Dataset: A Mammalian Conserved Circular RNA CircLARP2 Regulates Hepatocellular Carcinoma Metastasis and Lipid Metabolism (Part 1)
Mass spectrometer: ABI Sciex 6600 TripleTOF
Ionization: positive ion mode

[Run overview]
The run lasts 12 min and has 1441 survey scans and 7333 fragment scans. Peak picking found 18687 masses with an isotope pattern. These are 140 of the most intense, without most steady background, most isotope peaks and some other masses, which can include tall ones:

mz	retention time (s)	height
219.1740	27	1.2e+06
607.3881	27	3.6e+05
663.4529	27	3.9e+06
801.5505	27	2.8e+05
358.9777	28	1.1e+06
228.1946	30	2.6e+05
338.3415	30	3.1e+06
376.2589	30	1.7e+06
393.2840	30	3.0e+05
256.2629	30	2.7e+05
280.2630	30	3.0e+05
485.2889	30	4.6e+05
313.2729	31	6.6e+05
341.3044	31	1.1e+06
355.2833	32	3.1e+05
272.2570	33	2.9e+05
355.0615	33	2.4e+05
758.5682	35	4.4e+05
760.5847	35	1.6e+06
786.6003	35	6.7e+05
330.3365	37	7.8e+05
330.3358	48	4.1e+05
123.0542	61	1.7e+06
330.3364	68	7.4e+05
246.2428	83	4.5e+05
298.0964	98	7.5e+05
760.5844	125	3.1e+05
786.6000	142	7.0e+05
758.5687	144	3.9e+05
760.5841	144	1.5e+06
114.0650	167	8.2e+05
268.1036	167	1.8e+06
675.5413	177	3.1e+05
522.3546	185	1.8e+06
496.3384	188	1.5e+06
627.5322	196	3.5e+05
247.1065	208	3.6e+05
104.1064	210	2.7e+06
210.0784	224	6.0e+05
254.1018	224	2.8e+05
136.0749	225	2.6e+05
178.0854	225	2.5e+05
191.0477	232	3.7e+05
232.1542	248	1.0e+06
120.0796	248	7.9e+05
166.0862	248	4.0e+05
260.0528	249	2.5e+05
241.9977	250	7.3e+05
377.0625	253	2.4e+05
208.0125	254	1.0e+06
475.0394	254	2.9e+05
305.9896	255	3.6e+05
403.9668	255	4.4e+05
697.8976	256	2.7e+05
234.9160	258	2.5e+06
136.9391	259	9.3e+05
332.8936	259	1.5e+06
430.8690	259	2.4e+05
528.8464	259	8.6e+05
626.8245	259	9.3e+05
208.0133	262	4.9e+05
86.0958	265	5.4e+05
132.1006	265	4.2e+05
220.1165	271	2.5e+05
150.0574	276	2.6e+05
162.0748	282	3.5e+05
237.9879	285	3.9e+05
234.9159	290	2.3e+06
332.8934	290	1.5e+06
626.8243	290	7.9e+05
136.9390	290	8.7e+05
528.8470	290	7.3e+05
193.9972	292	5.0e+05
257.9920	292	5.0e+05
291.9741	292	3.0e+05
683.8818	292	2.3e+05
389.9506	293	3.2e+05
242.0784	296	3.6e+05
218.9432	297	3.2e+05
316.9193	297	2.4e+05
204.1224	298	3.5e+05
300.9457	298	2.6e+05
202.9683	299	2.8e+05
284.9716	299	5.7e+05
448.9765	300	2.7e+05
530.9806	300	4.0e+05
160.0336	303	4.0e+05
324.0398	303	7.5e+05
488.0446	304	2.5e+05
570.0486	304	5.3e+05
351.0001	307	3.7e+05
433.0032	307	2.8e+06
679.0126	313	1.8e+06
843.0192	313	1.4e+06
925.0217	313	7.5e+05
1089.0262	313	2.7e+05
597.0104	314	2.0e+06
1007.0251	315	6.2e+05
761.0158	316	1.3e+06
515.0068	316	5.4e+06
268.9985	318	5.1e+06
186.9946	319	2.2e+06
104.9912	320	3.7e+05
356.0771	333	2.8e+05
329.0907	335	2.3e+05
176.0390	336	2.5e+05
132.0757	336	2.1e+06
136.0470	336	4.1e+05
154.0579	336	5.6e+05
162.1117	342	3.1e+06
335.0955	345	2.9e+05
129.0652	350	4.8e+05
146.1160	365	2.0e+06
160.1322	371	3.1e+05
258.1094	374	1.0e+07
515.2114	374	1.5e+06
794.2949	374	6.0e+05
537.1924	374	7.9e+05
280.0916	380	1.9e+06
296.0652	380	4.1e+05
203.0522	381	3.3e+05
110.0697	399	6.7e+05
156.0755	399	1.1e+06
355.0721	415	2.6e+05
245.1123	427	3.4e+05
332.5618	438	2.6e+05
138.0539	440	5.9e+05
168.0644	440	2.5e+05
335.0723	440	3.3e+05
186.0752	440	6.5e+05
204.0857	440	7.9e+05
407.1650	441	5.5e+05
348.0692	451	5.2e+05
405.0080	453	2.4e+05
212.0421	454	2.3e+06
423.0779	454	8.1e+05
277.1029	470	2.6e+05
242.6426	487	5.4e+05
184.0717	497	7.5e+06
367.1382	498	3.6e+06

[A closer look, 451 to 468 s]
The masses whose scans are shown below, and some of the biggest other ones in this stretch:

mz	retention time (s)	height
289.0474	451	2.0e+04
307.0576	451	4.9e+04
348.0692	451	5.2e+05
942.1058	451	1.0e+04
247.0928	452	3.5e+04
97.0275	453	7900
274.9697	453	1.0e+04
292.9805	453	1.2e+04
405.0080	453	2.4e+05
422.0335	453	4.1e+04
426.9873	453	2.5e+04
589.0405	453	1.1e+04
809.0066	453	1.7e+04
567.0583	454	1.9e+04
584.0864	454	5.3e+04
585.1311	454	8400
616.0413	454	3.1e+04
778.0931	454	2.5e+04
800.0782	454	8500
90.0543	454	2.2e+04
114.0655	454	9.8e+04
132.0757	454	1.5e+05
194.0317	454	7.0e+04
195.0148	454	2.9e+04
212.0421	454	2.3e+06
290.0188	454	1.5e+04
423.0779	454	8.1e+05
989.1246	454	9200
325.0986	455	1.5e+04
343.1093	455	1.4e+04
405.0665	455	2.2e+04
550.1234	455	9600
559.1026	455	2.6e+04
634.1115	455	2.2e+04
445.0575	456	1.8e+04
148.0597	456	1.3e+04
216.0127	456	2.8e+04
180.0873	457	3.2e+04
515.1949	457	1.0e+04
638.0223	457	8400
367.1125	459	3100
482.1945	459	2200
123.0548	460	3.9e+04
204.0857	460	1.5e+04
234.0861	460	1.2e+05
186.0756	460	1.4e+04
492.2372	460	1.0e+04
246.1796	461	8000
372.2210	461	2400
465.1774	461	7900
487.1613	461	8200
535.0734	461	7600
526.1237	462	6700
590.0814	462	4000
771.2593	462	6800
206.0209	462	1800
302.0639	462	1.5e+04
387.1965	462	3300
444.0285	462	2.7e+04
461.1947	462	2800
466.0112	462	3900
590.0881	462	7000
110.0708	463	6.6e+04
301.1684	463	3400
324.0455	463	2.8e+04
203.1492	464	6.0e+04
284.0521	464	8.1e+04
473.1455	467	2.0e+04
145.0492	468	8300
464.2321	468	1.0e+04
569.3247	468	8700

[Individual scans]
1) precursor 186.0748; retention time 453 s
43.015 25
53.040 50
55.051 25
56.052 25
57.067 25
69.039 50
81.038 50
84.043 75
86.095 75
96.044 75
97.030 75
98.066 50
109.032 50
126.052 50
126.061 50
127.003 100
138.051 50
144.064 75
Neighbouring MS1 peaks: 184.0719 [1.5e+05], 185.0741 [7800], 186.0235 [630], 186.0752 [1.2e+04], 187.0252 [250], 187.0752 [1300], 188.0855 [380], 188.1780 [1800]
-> Fragments: 127.003 C5H3O4+, 84.043 C4H6NO+. Tentative composition C8H12NO4+. Some main peaks are unassigned, so the spectrum may be mixed.

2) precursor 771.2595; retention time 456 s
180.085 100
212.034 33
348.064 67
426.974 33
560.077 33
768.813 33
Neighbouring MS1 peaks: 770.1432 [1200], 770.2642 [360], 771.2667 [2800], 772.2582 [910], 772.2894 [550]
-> Tentative composition C28H48N2NaO21+. Another ion of the same compound would help confirm this. (p = 0.73)

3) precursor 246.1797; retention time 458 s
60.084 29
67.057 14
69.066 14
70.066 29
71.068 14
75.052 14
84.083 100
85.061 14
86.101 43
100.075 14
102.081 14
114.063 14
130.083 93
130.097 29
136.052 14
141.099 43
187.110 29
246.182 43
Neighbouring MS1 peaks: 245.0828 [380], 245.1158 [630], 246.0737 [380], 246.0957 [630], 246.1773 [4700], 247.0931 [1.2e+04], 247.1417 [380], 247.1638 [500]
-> Tentative composition C11H24N3O3+. A better scan would help confirm this. Some main peaks are unassigned, so the spectrum may be mixed.

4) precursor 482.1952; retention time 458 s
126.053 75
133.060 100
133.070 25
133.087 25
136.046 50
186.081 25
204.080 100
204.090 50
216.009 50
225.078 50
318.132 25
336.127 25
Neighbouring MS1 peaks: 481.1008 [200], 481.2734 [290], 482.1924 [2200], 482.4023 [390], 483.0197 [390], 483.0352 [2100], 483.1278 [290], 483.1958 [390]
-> C18H32N3O12+; most likely C18H31N3O12 as [M+H]+. No structure assigned. A better scan would help confirm this. (p = 0.91).
Possible structures for C18H31N3O12 [M+H]+ (probability): CC(=O)NC1C(NC(=O)CC(N)C(=O)O)OC(COC2OC(C)C(O)C(O)C2O)C(O)C1O: 0.30; CC(=O)NC1C(O)C(O)C(CO)OC1N(C(CC(N)=O)C(=O)O)C1OC(C)C(O)C(O)C1O: 0.03; none of these: 0.67

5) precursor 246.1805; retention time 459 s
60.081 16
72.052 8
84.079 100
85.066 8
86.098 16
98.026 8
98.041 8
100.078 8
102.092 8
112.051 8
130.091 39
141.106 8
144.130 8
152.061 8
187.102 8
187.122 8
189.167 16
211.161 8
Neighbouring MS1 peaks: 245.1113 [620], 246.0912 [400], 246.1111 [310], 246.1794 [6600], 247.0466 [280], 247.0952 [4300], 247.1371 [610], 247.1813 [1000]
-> Tentative composition C11H24N3O3+. A better scan would help confirm this.

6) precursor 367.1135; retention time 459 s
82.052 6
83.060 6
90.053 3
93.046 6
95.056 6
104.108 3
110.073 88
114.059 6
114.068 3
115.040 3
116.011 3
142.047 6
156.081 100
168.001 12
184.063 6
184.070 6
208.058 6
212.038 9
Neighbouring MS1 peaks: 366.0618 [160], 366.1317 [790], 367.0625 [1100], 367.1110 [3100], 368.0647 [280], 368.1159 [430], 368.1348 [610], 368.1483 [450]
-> Small ions: 156.081 C11H10N+, 83.060 C4H7N2+.

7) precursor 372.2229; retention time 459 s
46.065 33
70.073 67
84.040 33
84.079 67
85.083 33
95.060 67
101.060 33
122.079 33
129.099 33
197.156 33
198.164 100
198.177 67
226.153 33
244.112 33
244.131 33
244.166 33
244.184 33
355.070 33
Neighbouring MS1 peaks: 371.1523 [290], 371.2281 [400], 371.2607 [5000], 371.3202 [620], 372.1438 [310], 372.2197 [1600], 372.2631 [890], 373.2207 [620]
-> Tentative composition C16H30N5O5+. A better scan would help confirm this. The spectrum may be mixed.

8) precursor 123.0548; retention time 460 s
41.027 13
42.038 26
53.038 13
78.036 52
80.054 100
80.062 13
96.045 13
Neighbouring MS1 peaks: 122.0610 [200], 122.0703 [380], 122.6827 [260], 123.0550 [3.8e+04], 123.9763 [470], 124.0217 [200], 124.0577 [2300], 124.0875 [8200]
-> Assigned product ions: 96.045 C5H6NO+, 53.038 C4H5+. Ion formula C6H7N2O+; adduct and structure open. Some main peaks are unassigned, so the spectrum may be mixed.

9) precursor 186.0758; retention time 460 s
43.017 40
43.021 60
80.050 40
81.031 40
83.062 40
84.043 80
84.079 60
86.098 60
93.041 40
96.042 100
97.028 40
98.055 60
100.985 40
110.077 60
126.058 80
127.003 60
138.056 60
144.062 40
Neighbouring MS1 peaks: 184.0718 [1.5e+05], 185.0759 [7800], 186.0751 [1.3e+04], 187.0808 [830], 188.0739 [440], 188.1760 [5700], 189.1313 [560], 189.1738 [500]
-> Peaks explained: 138.056 C7H8NO2+, 127.003 C5H3O4+, 84.043 C4H6NO+, 43.017 C2H3O+. Tentative composition C8H12NO4+. Some main peaks are unassigned, so the spectrum may be mixed.

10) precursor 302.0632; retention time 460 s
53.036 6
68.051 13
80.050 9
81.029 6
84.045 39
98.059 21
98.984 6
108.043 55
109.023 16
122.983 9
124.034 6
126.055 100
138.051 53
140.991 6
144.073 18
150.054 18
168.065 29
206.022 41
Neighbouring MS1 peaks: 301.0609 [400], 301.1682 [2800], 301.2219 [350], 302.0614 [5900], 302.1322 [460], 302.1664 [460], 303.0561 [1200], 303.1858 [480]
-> Likely N-Acetyl-D-Glucosamine 6-Phosphate, CC(=O)NC1C(O)OC(COP(=O)(O)O)C(O)C1O (C8H16NO9P, [M+H]+). (p = 0.70).
Possible structures for C8H16NO9P [M+H]+ (probability): N-Acetyl-D-Glucosamine 6-Phosphate, CC(=O)NC1C(O)OC(COP(=O)(O)O)C(O)C1O: 0.70; CC(=O)NC(C=O)C(O)C(O)C(O)COP(=O)(O)O: 0.03; none of these: 0.27

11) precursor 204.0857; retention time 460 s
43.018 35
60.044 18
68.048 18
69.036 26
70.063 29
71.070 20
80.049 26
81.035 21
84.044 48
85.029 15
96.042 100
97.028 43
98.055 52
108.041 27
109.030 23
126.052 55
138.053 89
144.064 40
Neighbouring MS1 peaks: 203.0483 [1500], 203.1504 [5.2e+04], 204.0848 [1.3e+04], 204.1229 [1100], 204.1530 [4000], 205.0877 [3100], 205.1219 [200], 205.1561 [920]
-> Ion formula C8H14NO5+; adduct and structure open. Another ion of the same compound would help confirm this. (p = 0.97)

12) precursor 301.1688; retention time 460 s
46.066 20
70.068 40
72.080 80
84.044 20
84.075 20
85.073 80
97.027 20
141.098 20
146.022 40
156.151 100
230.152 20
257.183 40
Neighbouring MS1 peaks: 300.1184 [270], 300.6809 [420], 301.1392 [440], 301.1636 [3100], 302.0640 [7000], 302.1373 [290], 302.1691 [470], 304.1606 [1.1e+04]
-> Small ions: 84.044 C4H6NO+, 72.080 C4H10N+, 46.066 C2H8N+.

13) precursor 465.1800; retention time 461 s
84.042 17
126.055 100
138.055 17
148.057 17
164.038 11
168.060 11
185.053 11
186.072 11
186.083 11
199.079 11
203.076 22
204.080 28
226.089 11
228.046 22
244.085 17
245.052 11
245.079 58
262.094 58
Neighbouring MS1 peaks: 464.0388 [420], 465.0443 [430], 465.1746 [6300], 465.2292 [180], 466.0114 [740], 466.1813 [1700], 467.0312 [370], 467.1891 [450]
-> Tentative composition C17H29N4O11+. A better scan would help confirm this. (p = 0.72).
Possible structures for C17H28N4O11 [M+H]+ (probability): CC(=O)NC1C(OCCn2c(=O)n(CCO)c(=O)n(CCO)c2=O)OC(CO)C(O)C1O: 0.08; CC(=O)NC1C(NC(=O)CC(NC(=O)C(N)CCC(=O)O)C(=O)O)OC(CO)C(O)C1O (in silico): 0.03; none of these: 0.89

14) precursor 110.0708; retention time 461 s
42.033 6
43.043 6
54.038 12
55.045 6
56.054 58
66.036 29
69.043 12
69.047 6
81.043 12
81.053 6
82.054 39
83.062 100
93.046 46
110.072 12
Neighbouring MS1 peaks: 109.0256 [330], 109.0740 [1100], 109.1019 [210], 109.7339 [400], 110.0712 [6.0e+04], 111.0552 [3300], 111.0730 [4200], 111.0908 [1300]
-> Ion formula C5H8N3+; adduct and structure open. May be an in-source fragment. Some main peaks are unassigned, so the spectrum may be mixed.

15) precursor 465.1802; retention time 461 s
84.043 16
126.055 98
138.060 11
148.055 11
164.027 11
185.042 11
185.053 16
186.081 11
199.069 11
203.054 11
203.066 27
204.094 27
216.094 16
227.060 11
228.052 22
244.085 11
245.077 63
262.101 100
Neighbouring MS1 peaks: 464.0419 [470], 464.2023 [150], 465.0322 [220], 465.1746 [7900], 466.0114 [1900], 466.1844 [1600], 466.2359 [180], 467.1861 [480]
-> Peaks explained: 262.101 C9H16N3O6+, 245.077 C9H13N2O6+, 126.055 C6H8NO2+. Tentative composition C17H29N4O11+. (p = 0.64)

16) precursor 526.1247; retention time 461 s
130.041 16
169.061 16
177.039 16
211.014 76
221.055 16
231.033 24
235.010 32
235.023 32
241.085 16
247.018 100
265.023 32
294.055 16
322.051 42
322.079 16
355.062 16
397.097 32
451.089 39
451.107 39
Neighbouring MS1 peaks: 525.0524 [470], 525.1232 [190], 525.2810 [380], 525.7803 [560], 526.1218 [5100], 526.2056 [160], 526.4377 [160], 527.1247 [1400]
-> Tentative formulas, best first: C28H20N3O8+, score 0.11.

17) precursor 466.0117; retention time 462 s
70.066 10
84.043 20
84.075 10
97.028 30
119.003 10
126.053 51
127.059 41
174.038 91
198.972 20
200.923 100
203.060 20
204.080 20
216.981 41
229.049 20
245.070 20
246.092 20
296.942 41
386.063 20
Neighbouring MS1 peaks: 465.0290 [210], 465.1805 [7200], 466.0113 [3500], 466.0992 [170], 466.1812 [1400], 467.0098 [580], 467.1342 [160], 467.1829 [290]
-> [M+Na]+ of C10H15N5O11P2; best candidate, uncertain: Guanosine diphosphate, Nc1nc(=O)c2ncn(C3OC(COP(=O)(O)OP(=O)(O)O)C(O)C3O)c2[nH]1. A better scan would help confirm this. (p = 0.52).
Possible structures for C10H15N5O11P2 [M+Na]+ (probability): Guanosine diphosphate, Nc1nc(=O)c2ncn(C3OC(COP(=O)(O)OP(=O)(O)O)C(O)C3O)c2[nH]1: 0.52; NOc1ncnc2c1ncn2C1OC(COP(=O)(O)OP(=O)(O)O)C(O)C1O: 0.07; Nc1[nH]c(=O)nc2c1ncn2C1OC(COP(=O)(O)OP(=O)(O)O)C(O)C1O: 0.03; none of these: 0.38

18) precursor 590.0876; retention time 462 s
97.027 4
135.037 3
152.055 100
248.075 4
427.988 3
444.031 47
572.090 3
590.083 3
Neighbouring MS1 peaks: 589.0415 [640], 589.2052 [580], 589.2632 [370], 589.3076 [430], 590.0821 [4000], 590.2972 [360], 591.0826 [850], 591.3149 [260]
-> [M+H]+ of C16H25N5O15P2; a weak lead is GDP-L-fucose, CC1OC(OP(=O)(O)OP(=O)(O)OCC2OC(n3cnc4c(=O)[nH]c(N)nc43)C(O)C2O)C(O)C(O)C1O or something close to it. (p = 0.61)

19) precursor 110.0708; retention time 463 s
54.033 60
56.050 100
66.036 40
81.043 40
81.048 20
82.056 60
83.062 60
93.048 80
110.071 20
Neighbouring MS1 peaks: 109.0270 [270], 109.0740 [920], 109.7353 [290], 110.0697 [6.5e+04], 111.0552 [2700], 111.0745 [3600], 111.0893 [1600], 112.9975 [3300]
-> Peaks explained: 56.050 C3H6N+, 54.033 C3H4N+. Ion formula C5H8N3+; adduct and structure open. May be an in-source fragment.

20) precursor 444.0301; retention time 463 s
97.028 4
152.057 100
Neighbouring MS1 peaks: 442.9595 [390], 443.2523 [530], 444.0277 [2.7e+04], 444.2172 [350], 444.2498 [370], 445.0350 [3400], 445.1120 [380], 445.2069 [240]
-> Comes out with scan 17, and together they fit one molecule, C10H15N5O11P2, as [M+Na]+ there and [M+H]+ here. Likely Guanosine diphosphate, Nc1nc(=O)c2ncn(C3OC(COP(=O)(O)OP(=O)(O)O)C(O)C3O)c2[nH]1 (C10H15N5O11P2, [M+H]+). (p = 0.74).
Possible structures for C10H15N5O11P2 [M+H]+ (probability): Guanosine diphosphate, Nc1nc(=O)c2ncn(C3OC(COP(=O)(O)OP(=O)(O)O)C(O)C3O)c2[nH]1: 0.74; none of these: 0.26

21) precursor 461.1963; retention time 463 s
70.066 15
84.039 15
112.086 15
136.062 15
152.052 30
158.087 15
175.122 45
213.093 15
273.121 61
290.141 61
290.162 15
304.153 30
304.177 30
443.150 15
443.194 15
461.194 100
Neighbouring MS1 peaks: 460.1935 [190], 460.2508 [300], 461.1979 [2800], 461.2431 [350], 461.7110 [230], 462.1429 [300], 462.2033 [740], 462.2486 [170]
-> Small ions: 70.066 C4H8N+.

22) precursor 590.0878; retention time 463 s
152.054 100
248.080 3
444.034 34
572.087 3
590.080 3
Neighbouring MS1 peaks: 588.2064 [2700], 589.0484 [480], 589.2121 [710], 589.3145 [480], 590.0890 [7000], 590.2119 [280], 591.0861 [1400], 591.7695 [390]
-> [M+H]+ of C16H25N5O15P2; a weak lead is GDP-L-fucose, CC1OC(OP(=O)(O)OP(=O)(O)OCC2OC(n3cnc4c(=O)[nH]c(N)nc43)C(O)C2O)C(O)C(O)C1O or something close to it. (p = 0.61)

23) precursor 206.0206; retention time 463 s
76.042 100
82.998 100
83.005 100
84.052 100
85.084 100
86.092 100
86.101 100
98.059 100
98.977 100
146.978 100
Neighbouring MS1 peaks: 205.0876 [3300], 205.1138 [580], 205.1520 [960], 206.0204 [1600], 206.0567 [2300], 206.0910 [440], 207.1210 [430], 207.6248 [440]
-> Tentative composition C6H9NO5P+. May be an in-source fragment. Some main peaks are unassigned, so the spectrum may be mixed. The spectrum may be mixed.

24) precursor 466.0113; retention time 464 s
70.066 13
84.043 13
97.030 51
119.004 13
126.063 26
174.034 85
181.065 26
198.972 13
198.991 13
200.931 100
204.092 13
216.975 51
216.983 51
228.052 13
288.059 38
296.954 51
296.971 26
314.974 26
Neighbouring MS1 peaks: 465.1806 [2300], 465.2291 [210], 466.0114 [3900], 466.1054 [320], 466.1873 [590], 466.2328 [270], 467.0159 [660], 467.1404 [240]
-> Comes out with scan 20, and the two masses fit one molecule, C10H15N5O11P2, as [M+H]+ there and [M+Na]+ here. The ion is then C10H15N5NaO11P2+.

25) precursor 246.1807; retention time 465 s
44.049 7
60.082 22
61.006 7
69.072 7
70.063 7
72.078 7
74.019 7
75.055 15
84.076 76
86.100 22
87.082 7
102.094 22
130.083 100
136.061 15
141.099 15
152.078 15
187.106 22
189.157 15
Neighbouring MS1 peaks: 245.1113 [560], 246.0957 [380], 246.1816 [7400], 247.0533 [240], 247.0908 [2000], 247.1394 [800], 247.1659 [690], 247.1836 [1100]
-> Tentative composition C11H24N3O3+. A better scan would help confirm this. Some main peaks are unassigned, so the spectrum may be mixed.

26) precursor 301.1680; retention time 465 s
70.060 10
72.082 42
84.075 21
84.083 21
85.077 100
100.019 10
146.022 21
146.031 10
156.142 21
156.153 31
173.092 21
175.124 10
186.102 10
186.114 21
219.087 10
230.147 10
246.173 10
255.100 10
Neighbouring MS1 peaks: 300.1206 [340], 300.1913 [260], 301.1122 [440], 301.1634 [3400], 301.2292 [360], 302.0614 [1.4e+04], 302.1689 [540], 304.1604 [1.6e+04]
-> Small ions: 85.077 C4H9N2+, 72.082 C4H10N+.

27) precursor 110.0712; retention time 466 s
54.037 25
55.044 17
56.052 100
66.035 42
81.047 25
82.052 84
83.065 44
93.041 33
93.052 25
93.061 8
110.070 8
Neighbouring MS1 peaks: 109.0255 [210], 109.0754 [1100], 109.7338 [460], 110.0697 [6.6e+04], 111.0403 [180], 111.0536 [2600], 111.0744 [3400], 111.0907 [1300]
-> C5H8N3+; most likely C5H7N3 as [M+H]+. No structure assigned. Some main peaks are unassigned, so the spectrum may be mixed.

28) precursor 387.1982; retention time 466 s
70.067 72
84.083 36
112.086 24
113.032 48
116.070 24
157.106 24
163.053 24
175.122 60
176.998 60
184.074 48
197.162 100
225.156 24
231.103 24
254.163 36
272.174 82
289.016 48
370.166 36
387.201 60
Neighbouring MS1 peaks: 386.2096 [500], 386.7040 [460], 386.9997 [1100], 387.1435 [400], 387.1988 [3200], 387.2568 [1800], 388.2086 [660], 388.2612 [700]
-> Small ions: 116.070 C5H10NO2+. The spectrum may be mixed.

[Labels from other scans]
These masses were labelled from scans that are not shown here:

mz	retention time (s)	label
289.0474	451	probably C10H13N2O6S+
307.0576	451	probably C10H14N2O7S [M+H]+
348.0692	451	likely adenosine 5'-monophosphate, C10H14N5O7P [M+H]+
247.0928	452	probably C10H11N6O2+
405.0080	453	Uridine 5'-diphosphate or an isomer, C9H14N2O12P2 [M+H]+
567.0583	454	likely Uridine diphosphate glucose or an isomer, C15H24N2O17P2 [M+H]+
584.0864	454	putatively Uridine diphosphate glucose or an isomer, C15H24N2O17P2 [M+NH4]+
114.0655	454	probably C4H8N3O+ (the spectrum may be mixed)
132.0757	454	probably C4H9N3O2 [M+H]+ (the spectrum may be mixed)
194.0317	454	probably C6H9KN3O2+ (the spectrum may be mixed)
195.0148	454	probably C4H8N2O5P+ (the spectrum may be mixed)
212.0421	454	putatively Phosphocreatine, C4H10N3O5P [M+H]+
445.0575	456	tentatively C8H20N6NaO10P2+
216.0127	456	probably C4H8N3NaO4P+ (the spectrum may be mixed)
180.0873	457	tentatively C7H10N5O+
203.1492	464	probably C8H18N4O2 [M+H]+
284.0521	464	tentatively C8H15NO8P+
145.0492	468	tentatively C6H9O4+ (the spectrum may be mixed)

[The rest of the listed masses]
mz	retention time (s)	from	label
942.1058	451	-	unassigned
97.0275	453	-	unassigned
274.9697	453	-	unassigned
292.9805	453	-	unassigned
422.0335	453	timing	probably [M+NH4]+ of the molecule that gives 405.0080 (Uridine 5'-diphosphate or an isomer)
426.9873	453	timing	probably [M+Na]+ of the molecule that gives 405.0080 (Uridine 5'-diphosphate or an isomer)
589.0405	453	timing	probably [M+Na]+ of the molecule that gives 584.0864 (putatively Uridine diphosphate glucose or an isomer)
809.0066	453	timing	probably [2M+H]+ of the molecule that gives 405.0080 (Uridine 5'-diphosphate or an isomer)
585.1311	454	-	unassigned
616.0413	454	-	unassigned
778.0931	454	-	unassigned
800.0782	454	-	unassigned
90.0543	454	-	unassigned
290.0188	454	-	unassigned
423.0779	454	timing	probably [2M+H]+ of the molecule that gives 212.0421 (putatively Phosphocreatine)
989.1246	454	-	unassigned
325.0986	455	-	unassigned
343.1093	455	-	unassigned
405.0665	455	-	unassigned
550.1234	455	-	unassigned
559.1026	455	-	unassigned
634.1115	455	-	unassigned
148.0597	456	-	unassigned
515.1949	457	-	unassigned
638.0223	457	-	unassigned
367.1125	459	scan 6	unassigned
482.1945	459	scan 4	probably C18H31N3O12 [M+H]+
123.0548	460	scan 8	probably C6H7N2O+ (the spectrum may be mixed)
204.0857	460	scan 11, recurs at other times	probably C8H14NO5+ (perhaps background, or a peak's tail)
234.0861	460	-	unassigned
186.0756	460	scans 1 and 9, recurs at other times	tentatively C8H12NO4+ (the spectrum may be mixed) (perhaps background, or a peak's tail)
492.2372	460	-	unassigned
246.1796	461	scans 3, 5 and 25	tentatively C11H24N3O3+ (the spectrum may be mixed)
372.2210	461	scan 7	tentatively C16H30N5O5+ (the spectrum may be mixed)
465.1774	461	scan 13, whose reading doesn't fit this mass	unassigned
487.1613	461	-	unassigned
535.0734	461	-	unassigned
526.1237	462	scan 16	unassigned
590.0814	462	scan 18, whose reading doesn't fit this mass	unassigned
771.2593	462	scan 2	tentatively C28H48N2NaO21+
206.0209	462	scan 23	tentatively C6H9NO5P+ (the spectrum may be mixed)
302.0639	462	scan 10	likely N-Acetyl-D-Glucosamine 6-Phosphate, C8H16NO9P [M+H]+
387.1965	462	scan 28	unassigned
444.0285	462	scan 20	likely Guanosine diphosphate, C10H15N5O11P2 [M+H]+
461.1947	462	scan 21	unassigned
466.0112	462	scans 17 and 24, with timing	probably [M+Na]+ of the molecule that gives 444.0285 (likely Guanosine diphosphate)
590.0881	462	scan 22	tentatively GDP-L-fucose or an isomer, C16H25N5O15P2 [M+H]+
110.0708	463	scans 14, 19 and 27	probably C5H7N3 [M+H]+ (the spectrum may be mixed)
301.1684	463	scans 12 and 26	unassigned
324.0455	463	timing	probably [M+Na]+ of the molecule that gives 302.0639 (likely N-Acetyl-D-Glucosamine 6-Phosphate)
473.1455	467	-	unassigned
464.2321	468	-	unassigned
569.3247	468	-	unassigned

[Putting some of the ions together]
- At 453 s, 4 masses probably come from one molecule, Uridine 5'-diphosphate or an isomer (C9H14N2O12P2): 405.0080 [M+H]+, 426.9873 [M+Na]+, 422.0335 [M+NH4]+ and 809.0066 [2M+H]+.
- At 454 s, 2 masses probably come from one molecule, putatively Uridine diphosphate glucose or an isomer (C15H24N2O17P2): 584.0864 [M+NH4]+ and 589.0405 [M+Na]+.
- At 454 s, 2 masses probably come from one molecule, putatively Phosphocreatine (C4H10N3O5P): 212.0421 [M+H]+ and 423.0779 [2M+H]+.
- At 462 s, 2 masses probably come from one molecule, likely Guanosine diphosphate (C10H15N5O11P2): 444.0285 [M+H]+ and 466.0112 [M+Na]+.
- At 462 s, 2 masses probably come from one molecule, likely N-Acetyl-D-Glucosamine 6-Phosphate (C8H16NO9P): 302.0639 [M+H]+ and 324.0455 [M+Na]+.